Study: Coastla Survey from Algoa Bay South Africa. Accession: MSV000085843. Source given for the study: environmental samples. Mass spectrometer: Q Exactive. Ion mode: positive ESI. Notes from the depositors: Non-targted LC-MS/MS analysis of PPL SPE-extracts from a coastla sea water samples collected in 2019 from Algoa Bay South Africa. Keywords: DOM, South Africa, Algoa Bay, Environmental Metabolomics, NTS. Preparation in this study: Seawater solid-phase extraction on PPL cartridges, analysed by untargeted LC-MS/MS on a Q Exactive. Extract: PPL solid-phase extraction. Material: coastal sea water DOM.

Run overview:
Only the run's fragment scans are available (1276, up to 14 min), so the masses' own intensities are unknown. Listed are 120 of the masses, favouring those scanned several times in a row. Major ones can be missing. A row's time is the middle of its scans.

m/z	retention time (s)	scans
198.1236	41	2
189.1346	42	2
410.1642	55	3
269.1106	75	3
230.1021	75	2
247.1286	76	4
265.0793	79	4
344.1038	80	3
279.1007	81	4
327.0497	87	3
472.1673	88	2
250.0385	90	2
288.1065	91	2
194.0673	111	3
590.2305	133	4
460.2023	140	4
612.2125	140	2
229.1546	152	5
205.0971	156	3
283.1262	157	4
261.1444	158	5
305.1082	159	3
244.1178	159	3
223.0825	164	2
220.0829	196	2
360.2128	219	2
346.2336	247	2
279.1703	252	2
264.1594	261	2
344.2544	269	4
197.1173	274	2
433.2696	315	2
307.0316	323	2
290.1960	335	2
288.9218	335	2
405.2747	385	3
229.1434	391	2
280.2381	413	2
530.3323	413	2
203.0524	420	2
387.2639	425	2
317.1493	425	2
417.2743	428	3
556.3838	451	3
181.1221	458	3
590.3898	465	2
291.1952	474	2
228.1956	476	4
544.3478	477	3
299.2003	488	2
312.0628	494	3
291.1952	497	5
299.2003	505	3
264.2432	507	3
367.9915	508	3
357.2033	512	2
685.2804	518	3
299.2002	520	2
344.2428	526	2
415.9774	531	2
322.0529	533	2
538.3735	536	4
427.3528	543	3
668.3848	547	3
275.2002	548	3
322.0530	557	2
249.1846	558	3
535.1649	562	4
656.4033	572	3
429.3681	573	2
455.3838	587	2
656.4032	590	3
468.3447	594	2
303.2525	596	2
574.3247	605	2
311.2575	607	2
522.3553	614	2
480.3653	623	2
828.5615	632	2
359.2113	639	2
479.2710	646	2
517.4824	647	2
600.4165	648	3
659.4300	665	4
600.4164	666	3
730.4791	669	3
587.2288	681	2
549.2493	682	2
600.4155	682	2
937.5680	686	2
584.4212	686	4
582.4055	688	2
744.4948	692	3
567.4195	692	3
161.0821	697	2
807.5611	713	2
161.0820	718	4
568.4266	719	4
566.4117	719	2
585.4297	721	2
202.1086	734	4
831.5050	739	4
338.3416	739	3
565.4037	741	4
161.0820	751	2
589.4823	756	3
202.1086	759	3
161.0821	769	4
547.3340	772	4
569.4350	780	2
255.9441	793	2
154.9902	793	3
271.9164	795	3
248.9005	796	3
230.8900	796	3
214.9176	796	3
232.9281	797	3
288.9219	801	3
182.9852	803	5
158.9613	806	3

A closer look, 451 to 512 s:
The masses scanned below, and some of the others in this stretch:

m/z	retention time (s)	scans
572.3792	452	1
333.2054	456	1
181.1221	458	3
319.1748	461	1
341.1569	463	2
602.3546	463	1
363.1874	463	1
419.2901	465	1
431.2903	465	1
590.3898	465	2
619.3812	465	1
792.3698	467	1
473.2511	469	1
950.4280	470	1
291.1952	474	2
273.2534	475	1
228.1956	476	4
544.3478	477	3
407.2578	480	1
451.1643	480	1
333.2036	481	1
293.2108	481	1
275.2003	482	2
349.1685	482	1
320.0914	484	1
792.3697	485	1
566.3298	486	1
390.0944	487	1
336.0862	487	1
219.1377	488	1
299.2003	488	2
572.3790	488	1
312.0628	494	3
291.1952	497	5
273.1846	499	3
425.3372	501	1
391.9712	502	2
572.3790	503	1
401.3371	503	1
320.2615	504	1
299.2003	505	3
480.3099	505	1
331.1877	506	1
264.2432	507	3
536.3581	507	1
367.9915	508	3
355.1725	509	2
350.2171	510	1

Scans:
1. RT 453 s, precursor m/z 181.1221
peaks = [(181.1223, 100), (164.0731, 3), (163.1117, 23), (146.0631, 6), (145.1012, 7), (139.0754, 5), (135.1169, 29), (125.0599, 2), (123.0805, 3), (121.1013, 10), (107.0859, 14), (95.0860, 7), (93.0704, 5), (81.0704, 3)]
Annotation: Level 2: Dihydroactinidiolide | C11H16O2 | [M+H]+ | CC1(C)CCCC2(C)OC(=O)C=C12. Belongs to Organoheterocyclic compounds / Benzofurans.
Assigned peaks:
- 81.0704 C6H9+
- 93.0704 C7H9+
- 95.0860 C7H11+
- 107.0859 C8H11+
- 121.1013 C9H13+
- 123.0805 C8H11O+
- 125.0599 C7H9O2+
- 135.1169 C10H15+
- 139.0754 C8H11O2+
- 145.1012 C11H13+
- 163.1117 C11H15O+
- 181.1223 C11H17O2+ (precursor)

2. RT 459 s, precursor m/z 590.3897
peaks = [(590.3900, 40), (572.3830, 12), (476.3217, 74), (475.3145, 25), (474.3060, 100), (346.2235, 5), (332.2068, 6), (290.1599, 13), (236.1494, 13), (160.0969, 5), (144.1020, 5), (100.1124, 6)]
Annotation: Level 4: C30H55NO10 | [M+H]+.
Assigned peaks:
- 100.1124 C6H14N+
- 144.1020 C7H14NO2+
- 160.0969 C7H14NO3+
- 236.1494 C10H22NO5+
- 290.1599 C13H24NO6+
- 332.2068 C16H30NO6+
- 346.2235 C17H32NO6+
- 474.3060 C24H44NO8+
- 476.3217 C24H46NO8+
- 590.3900 C30H56NO10+ (precursor)

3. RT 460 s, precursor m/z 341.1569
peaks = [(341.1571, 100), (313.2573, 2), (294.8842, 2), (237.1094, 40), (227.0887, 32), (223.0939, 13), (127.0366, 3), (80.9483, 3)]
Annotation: The ion is C15H26NaO7+.
Assigned peaks:
- 127.0366 C4H8NaO3+
- 223.0939 C10H16NaO4+
- 227.0887 C9H16NaO5+
- 237.1094 C11H18NaO4+
- 341.1571 C15H26NaO7+ (precursor)

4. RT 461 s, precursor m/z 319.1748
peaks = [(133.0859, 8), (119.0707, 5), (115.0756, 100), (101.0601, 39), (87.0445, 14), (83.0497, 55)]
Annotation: Ion C15H27O7+, likely [M+H]+ of C15H26O7; structure open.
Assigned peaks:
- 83.0497 C5H7O+
- 87.0445 C4H7O2+
- 101.0601 C5H9O2+
- 115.0756 C6H11O2+
- 119.0707 C5H11O3+
- 133.0859 C6H13O3+

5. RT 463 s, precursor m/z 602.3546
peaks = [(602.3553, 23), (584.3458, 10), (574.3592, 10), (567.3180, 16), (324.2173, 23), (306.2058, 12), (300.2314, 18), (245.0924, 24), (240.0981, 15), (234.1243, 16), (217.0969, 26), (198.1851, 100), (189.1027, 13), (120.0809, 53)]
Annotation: The ion is C31H48N5O7+.
Assigned peaks:
- 120.0809 C8H10N+
- 189.1027 C11H13N2O+
- 198.1851 C12H24NO+
- 217.0969 C12H13N2O2+
- 234.1243 C12H16N3O2+
- 240.0981 C10H14N3O4+
- 245.0924 C13H13N2O3+
- 300.2314 C18H28N4+•
- 306.2058 C18H28NO3+
- 324.2173 C18H30NO4+
- 567.3180 C31H43N4O6+
- 574.3592 C30H48N5O6+
- 584.3458 C31H46N5O6+
- 602.3553 C31H48N5O7+ (precursor)

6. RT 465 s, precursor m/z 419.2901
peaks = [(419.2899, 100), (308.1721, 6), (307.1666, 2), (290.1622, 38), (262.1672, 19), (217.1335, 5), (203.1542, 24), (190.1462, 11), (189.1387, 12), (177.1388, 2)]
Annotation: Ion formula probably C24H39N2O4+.
Assigned peaks:
- 177.1388 C11H17N2+
- 189.1387 C12H17N2+
- 190.1462 C12H18N2+•
- 203.1542 C13H19N2+
- 217.1335 C13H17N2O+
- 262.1672 C15H22N2O2+•
- 290.1622 C16H22N2O3+•
- 307.1666 C16H23N2O4+
- 419.2899 C24H39N2O4+ (precursor)

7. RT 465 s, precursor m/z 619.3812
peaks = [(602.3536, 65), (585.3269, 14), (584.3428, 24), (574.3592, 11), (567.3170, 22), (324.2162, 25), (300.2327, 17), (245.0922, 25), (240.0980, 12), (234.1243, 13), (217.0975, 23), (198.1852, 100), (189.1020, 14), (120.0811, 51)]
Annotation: Ion formula probably C31H51N6O7+. Another ion of the same compound would help confirm this.
Assigned peaks:
- 120.0811 C8H10N+
- 189.1020 C11H13N2O+
- 198.1852 C12H24NO+
- 217.0975 C12H13N2O2+
- 234.1243 C12H16N3O2+
- 240.0980 C10H14N3O4+
- 245.0922 C13H13N2O3+
- 300.2327 C20H30NO+
- 574.3592 C30H48N5O6+
- 584.3428 C31H46N5O6+
- 602.3536 C31H48N5O7+

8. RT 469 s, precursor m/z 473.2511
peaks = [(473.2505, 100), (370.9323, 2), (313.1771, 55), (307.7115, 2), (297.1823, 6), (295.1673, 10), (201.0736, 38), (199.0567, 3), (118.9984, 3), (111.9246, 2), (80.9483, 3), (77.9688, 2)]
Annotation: Ion C25H38NaO7+, likely [M+Na]+ of C25H38O7; structure open.
Assigned peaks:
- 118.9984 C3H3O5+
- 201.0736 C7H14NaO5+
- 295.1673 C18H24NaO2+
- 297.1823 C18H26NaO2+
- 313.1771 C18H26NaO3+
- 473.2505 C25H38NaO7+ (precursor)

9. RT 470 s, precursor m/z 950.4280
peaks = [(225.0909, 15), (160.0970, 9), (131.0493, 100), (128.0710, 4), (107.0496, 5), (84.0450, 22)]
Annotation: Small ions: 160.0970 C7H14NO3+, 84.0450 C4H6NO+.

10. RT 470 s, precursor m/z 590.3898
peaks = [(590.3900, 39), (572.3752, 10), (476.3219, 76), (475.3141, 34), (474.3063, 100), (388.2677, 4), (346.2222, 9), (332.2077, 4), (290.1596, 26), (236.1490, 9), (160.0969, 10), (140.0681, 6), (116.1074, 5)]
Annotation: Ranked ion formulas (unconfirmed): C30H56NO10+, score 0.64. If C30H56NO10+: assigned product ions: 476.3219 C24H46NO8+, 474.3063 C24H44NO8+, 346.2222 C17H32NO6+, 332.2077 C16H30NO6+, 290.1596 C13H24NO6+, 236.1490 C10H22NO5+, 160.0969 C7H14NO3+.

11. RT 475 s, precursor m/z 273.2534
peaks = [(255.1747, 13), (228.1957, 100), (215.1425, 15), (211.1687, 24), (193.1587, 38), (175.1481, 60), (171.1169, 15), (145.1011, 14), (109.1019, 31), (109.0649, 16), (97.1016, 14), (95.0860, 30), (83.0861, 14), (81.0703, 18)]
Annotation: Precursor loses C2H7N to 228.1957. Small ions: 97.1016 C7H13+, 83.0861 C6H11+. Ranked ion formulas (unconfirmed): C15H33N2O2+, score 0.28.

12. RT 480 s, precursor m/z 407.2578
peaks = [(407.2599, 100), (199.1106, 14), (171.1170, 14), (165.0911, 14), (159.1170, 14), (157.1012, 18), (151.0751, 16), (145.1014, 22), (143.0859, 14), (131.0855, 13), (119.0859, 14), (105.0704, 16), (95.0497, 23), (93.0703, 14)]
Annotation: Ion formula probably C27H35O3+.
Assigned peaks:
- 93.0703 C7H9+
- 95.0497 C6H7O+
- 105.0704 C8H9+
- 119.0859 C9H11+
- 131.0855 C10H11+
- 143.0859 C11H11+
- 145.1014 C11H13+
- 151.0751 C9H11O2+
- 157.1012 C12H13+
- 159.1170 C12H15+
- 165.0911 C10H13O2+
- 171.1170 C13H15+
- 407.2599 C27H35O3+ (precursor)

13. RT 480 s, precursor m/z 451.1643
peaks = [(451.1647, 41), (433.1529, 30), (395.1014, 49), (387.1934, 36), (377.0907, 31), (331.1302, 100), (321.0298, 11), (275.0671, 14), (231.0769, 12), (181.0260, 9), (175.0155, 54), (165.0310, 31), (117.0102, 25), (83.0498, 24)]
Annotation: Precursor loses C4H8 to 395.1014. Ranked ion formulas (unconfirmed): C19H33O8P2+, score 0.84; C24H29NaO5P+, score 0.15. If right, neutral C19H32O8P2, [M+H]+. If C19H33O8P2+: peaks explained: 433.1529 C19H31O7P2+, 395.1014 C15H25O8P2+, 377.0907 C15H23O7P2+, 321.0298 C11H15O7P2+, 181.0260 C5H10O5P+, 175.0155 C6H8O4P+, 165.0310 C5H10O4P+, 83.0498 C5H7O+.

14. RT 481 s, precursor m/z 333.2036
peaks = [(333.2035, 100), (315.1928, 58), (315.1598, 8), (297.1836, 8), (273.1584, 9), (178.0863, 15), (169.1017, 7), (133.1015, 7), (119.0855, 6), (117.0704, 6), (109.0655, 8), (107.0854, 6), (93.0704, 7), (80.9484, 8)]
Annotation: Ion formula probably C18H30NaO4+.
Assigned peaks:
- 93.0704 C7H9+
- 107.0854 C8H11+
- 109.0655 C7H9O+
- 117.0704 C9H9+
- 119.0855 C9H11+
- 133.1015 C10H13+
- 169.1017 C13H13+
- 315.1928 C18H28NaO3+
- 333.2035 C18H30NaO4+ (precursor)

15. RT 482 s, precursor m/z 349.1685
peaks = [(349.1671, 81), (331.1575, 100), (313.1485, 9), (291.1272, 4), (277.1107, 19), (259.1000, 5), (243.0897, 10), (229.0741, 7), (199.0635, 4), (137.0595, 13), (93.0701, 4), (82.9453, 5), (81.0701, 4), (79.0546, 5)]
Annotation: Precursor loses H2O to 331.1575. Ranked ion formulas (unconfirmed): C18H26N2O3P+, score 0.10.

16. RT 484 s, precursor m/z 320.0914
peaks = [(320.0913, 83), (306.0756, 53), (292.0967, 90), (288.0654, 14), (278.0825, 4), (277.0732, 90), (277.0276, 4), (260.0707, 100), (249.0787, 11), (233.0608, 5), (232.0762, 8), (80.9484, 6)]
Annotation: The ion is C19H14NO4+.
Assigned peaks:
- 232.0762 C16H10NO+
- 233.0608 C16H9O2+
- 249.0787 C16H11NO2+•
- 260.0707 C17H10NO2+
- 277.0732 C17H11NO3+•
- 278.0825 C17H12NO3+
- 288.0654 C18H10NO3+
- 292.0967 C18H14NO3+
- 306.0756 C18H12NO4+
- 320.0913 C19H14NO4+ (precursor)

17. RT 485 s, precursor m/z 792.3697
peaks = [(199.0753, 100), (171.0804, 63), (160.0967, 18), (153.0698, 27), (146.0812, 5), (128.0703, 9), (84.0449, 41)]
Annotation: Small ions: 160.0967 C7H14NO3+, 128.0703 C6H10NO2+, 84.0449 C4H6NO+.

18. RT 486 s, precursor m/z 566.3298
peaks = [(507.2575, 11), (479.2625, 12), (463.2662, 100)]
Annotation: Precursor loses C3H9N to 507.2575. Ranked ion formulas (unconfirmed): C28H49NNaO9+, score 0.35; C34H48NO4S+, score 0.11.

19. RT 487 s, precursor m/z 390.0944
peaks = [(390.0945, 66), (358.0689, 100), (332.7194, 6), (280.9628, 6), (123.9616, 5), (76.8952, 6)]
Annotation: Ion formula probably C20H17NNaO6+.
Assigned peaks:
- 358.0689 C19H13NNaO5+
- 390.0945 C20H17NNaO6+ (precursor)

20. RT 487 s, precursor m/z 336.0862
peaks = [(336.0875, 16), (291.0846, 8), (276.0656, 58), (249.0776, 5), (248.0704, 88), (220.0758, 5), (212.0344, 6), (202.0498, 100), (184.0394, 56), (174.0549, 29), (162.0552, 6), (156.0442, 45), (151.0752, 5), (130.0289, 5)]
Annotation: The ion is C19H14NO5+.
Assigned peaks:
- 156.0442 C10H6NO+
- 162.0552 C9H8NO2+
- 174.0549 C10H8NO2+
- 184.0394 C11H6NO2+
- 202.0498 C11H8NO3+
- 220.0758 C15H10NO+
- 248.0704 C16H10NO2+
- 276.0656 C17H10NO3+
- 336.0875 C19H14NO5+ (precursor)

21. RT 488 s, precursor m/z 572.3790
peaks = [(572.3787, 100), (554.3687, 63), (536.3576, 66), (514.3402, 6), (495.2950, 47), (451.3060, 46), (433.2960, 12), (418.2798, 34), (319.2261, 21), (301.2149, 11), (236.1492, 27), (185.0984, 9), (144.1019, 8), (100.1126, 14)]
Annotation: Precursor loses H2O to 554.3687, 2 H2O to 536.3576. Small ions: 144.1019 C7H14NO2+, 100.1126 C6H14N+.

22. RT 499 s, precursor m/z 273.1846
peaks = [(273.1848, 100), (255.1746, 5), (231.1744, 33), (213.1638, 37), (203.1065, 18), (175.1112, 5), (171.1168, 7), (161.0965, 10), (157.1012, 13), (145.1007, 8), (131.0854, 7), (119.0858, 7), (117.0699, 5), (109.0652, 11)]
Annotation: The ion is C18H25O2+.
Assigned peaks:
- 109.0652 C7H9O+
- 117.0699 C9H9+
- 119.0858 C9H11+
- 131.0854 C10H11+
- 145.1007 C11H13+
- 157.1012 C12H13+
- 161.0965 C11H13O+
- 171.1168 C13H15+
- 175.1112 C12H15O+
- 203.1065 C13H15O2+
- 213.1638 C16H21+
- 231.1744 C16H23O+
- 255.1746 C18H23O+
- 273.1848 C18H25O2+ (precursor)

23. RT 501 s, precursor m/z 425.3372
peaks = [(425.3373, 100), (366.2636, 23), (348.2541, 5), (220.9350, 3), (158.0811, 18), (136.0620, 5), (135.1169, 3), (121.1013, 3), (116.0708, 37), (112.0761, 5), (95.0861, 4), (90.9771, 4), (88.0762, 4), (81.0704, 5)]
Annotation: Precursor loses C3H9N to 366.2636. Ranked ion formulas (unconfirmed): C24H45N2O4+, score 0.71. If right, neutral C24H44N2O4, [M+H]+. If C24H45N2O4+: fragment formulas: 366.2636 C21H36NO4+, 348.2541 C21H34NO3+, 158.0811 C7H12NO3+, 135.1169 C10H15+, 121.1013 C9H13+, 116.0708 C5H10NO2+, 112.0761 C6H10NO+, 95.0861 C7H11+, 88.0762 C4H10NO+, 81.0704 C6H9+.

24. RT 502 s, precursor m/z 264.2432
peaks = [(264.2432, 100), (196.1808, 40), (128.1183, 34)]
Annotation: Ion C16H30N3+, likely [M+H]+ of C16H29N3; structure open.
Structure candidates for C16H29N3 [M+H]+, most likely first:
- 1,2,3-tris(3-methylbut-2-enyl)guanidine, CC(C)=CCN=C(NCC=C(C)C)NCC=C(C)C (21%)
- CC(C)=CCNC(=N)N(CC=C(C)C)CC=C(C)C (in silico) (13%)
- none of these (66%)
Assigned peaks:
- 128.1183 C6H14N3+
- 196.1808 C11H22N3+
- 264.2432 C16H30N3+ (precursor)

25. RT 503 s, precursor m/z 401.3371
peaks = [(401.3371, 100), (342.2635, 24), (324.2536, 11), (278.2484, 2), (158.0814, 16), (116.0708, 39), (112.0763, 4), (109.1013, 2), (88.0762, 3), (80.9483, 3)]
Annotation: Precursor loses C3H9N to 342.2635. Ranked ion formulas (unconfirmed): C22H45N2O4+, score 0.88. If right, neutral C22H44N2O4, [M+H]+. If C22H45N2O4+: assigned product ions: 342.2635 C19H36NO4+, 324.2536 C19H34NO3+, 158.0814 C7H12NO3+, 116.0708 C5H10NO2+, 112.0763 C6H10NO+, 109.1013 C8H13+, 88.0762 C4H10NO+.

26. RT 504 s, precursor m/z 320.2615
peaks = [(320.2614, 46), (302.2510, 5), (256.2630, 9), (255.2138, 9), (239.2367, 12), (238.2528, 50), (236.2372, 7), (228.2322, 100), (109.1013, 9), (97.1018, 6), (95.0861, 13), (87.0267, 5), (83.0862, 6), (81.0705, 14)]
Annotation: Ion C17H38NO2S+, likely [M+H]+ of C17H37NO2S; structure open.
Assigned peaks:
- 81.0705 C6H9+
- 83.0862 C6H11+
- 87.0267 C4H7S+
- 95.0861 C7H11+
- 97.1018 C7H13+
- 109.1013 C8H13+
- 228.2322 C14H30NO+
- 236.2372 C16H30N+
- 238.2528 C16H32N+
- 239.2367 C16H31O+
- 255.2138 C16H31S+
- 256.2630 C16H34NO+
- 302.2510 C17H36NOS+
- 320.2614 C17H38NO2S+ (precursor)

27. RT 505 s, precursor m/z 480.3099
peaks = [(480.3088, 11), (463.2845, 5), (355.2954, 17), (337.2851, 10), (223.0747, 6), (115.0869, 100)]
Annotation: Ion C22H46N3O6S+, likely [M+H]+ of C22H45N3O6S; structure open. Likely class: Carboxylic acids and derivatives.
Structure candidates for C22H45N3O6S [M+H]+, most likely first:
- CCCCCCCCCCCCC(O)CC(=O)NC(CCCN)C(=O)NCCS(=O)(=O)O (in silico) (13%)
- none of these (87%)
Assigned peaks:
- 115.0869 C5H11N2O+
- 337.2851 C20H37N2O2+
- 355.2954 C20H39N2O3+
- 463.2845 C22H43N2O6S+
- 480.3088 C22H46N3O6S+ (precursor)

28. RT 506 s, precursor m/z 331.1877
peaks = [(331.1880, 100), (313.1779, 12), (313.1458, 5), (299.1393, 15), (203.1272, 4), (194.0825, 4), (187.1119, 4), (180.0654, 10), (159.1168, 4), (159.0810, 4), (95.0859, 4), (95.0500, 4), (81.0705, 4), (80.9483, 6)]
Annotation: Ion formula probably C18H28NaO4+.

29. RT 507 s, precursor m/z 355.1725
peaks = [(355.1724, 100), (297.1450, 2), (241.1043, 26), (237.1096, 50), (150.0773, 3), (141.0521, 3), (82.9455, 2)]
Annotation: Ion C16H28NaO7+, likely [M+Na]+ of C16H28O7; structure open.
Structure candidates for C16H28O7 [M+Na]+, most likely first:
- COC(=O)C(OC(=O)C(OC(=O)C(O)C(C)C)C(C)C)C(C)C (9%)
- CCCCC(O)C(=O)OC(=O)C(CCC)OC(=O)C(O)C(C)C (3%)
- none of these (88%)
Assigned peaks:
- 141.0521 C5H10NaO3+
- 237.1096 C11H18NaO4+
- 241.1043 C10H18NaO5+
- 355.1724 C16H28NaO7+ (precursor)

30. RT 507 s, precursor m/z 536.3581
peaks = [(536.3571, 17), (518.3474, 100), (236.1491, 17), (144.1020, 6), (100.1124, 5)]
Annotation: Ion formula probably C30H50NO7+.
Assigned peaks:
- 100.1124 C6H14N+
- 144.1020 C7H14NO2+
- 236.1491 C10H22NO5+
- 518.3474 C30H48NO6+
- 536.3571 C30H50NO7+ (precursor)

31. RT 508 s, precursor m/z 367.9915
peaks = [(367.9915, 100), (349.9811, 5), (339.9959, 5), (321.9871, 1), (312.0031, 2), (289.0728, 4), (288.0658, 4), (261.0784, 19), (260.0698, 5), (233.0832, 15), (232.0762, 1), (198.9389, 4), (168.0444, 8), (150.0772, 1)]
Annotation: Ion C18H11BrNO3+, likely [M+H]+ of C18H10BrNO3; structure open.
Structure candidates for C18H10BrNO3 [M+H]+, most likely first:
- 3-[(6-bromo-4-oxochromen-3-yl)methylidene]-1H-indol-2-one, O=C1Nc2ccccc2C1=Cc1coc2ccc(Br)cc2c1=O (24%)
- 5-bromo-2-(3-hydroxyquinolin-2-yl)indene-1,3-dione, O=C1c2ccc(Br)cc2C(=O)C1c1nc2ccccc2cc1O (12%)
- C.I. Disperse Yellow 64, O=C1c2ccccc2C(=O)C1c1nc2ccccc2c(Br)c1O (3%)
- none of these (61%)
Assigned peaks:
- 168.0444 C11H6NO+
- 198.9389 C7H4BrO2+
- 232.0762 C16H10NO+
- 233.0832 C16H11NO+•
- 261.0784 C17H11NO2+•
- 288.0658 C18H10NO3+
- 289.0728 C18H11NO3+•
- 312.0031 C16H11BrNO+
- 321.9871 C17H9BrNO+
- 339.9959 C17H11BrNO2+
- 349.9811 C18H9BrNO2+
- 367.9915 C18H11BrNO3+ (precursor)

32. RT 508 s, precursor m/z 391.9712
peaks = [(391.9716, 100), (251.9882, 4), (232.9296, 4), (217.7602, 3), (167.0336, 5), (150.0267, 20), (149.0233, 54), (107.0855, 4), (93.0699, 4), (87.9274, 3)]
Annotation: Small ions: 107.0855 C8H11+, 93.0699 C7H9+.

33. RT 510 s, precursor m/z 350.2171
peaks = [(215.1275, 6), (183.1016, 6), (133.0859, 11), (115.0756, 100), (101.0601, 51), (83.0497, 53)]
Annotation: Comes out with scan 29, and together they fit one molecule, C16H28O7, as [M+Na]+ there and [M+NH4]+ here. So this ion is probably C16H32NO7+.
Assigned peaks:
- 83.0497 C5H7O+
- 101.0601 C5H9O2+
- 115.0756 C6H11O2+
- 133.0859 C6H13O3+
- 183.1016 C10H15O3+
- 215.1275 C11H19O4+

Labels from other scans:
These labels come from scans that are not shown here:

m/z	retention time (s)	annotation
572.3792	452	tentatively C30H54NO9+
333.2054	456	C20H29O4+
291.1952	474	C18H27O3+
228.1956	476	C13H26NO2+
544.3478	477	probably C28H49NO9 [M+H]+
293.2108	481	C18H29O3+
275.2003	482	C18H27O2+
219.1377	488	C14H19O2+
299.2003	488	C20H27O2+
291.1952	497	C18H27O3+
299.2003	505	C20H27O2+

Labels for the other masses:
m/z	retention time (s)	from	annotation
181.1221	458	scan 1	putatively Dihydroactinidiolide, C11H16O2 [M+H]+
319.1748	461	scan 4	probably C15H26O7 [M+H]+
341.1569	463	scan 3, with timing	probably [M+Na]+ of the molecule that gives 319.1748 (C15H26O7)
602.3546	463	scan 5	C31H48N5O7+
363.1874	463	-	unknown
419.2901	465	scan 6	tentatively C24H39N2O4+
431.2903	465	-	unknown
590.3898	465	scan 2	probably C30H55NO10 [M+H]+
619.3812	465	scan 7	tentatively C31H51N6O7+
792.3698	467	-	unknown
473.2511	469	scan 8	probably C25H38O7 [M+Na]+
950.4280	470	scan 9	unknown
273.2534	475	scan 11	unknown
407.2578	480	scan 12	tentatively C27H35O3+
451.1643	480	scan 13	unknown
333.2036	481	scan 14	tentatively C18H30NaO4+
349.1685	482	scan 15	unknown
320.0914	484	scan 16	C19H14NO4+
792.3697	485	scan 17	unknown
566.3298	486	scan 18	unknown
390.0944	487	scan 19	tentatively C20H17NNaO6+
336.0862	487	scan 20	C19H14NO5+
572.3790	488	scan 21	unknown
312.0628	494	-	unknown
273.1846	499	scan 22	C18H25O2+
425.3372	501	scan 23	unknown
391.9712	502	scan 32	unknown
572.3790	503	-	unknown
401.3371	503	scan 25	unknown
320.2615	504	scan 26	probably C17H37NO2S [M+H]+
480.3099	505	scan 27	probably C22H45N3O6S [M+H]+
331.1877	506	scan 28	tentatively C18H28NaO4+
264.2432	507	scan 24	probably C16H29N3 [M+H]+
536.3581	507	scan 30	tentatively C30H50NO7+
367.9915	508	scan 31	probably C18H10BrNO3 [M+H]+
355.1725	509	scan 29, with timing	probably [M+Na]+ of the molecule that gives 350.2171 (C16H28O7)
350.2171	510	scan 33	probably C16H28O7 [M+NH4]+

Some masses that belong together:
- At 461 s, 2 masses probably come from one molecule, C15H26O7: 319.1748 [M+H]+ and 341.1569 [M+Na]+.
- At 510 s, 2 masses probably come from one molecule, C16H28O7: 350.2171 [M+NH4]+ and 355.1725 [M+Na]+.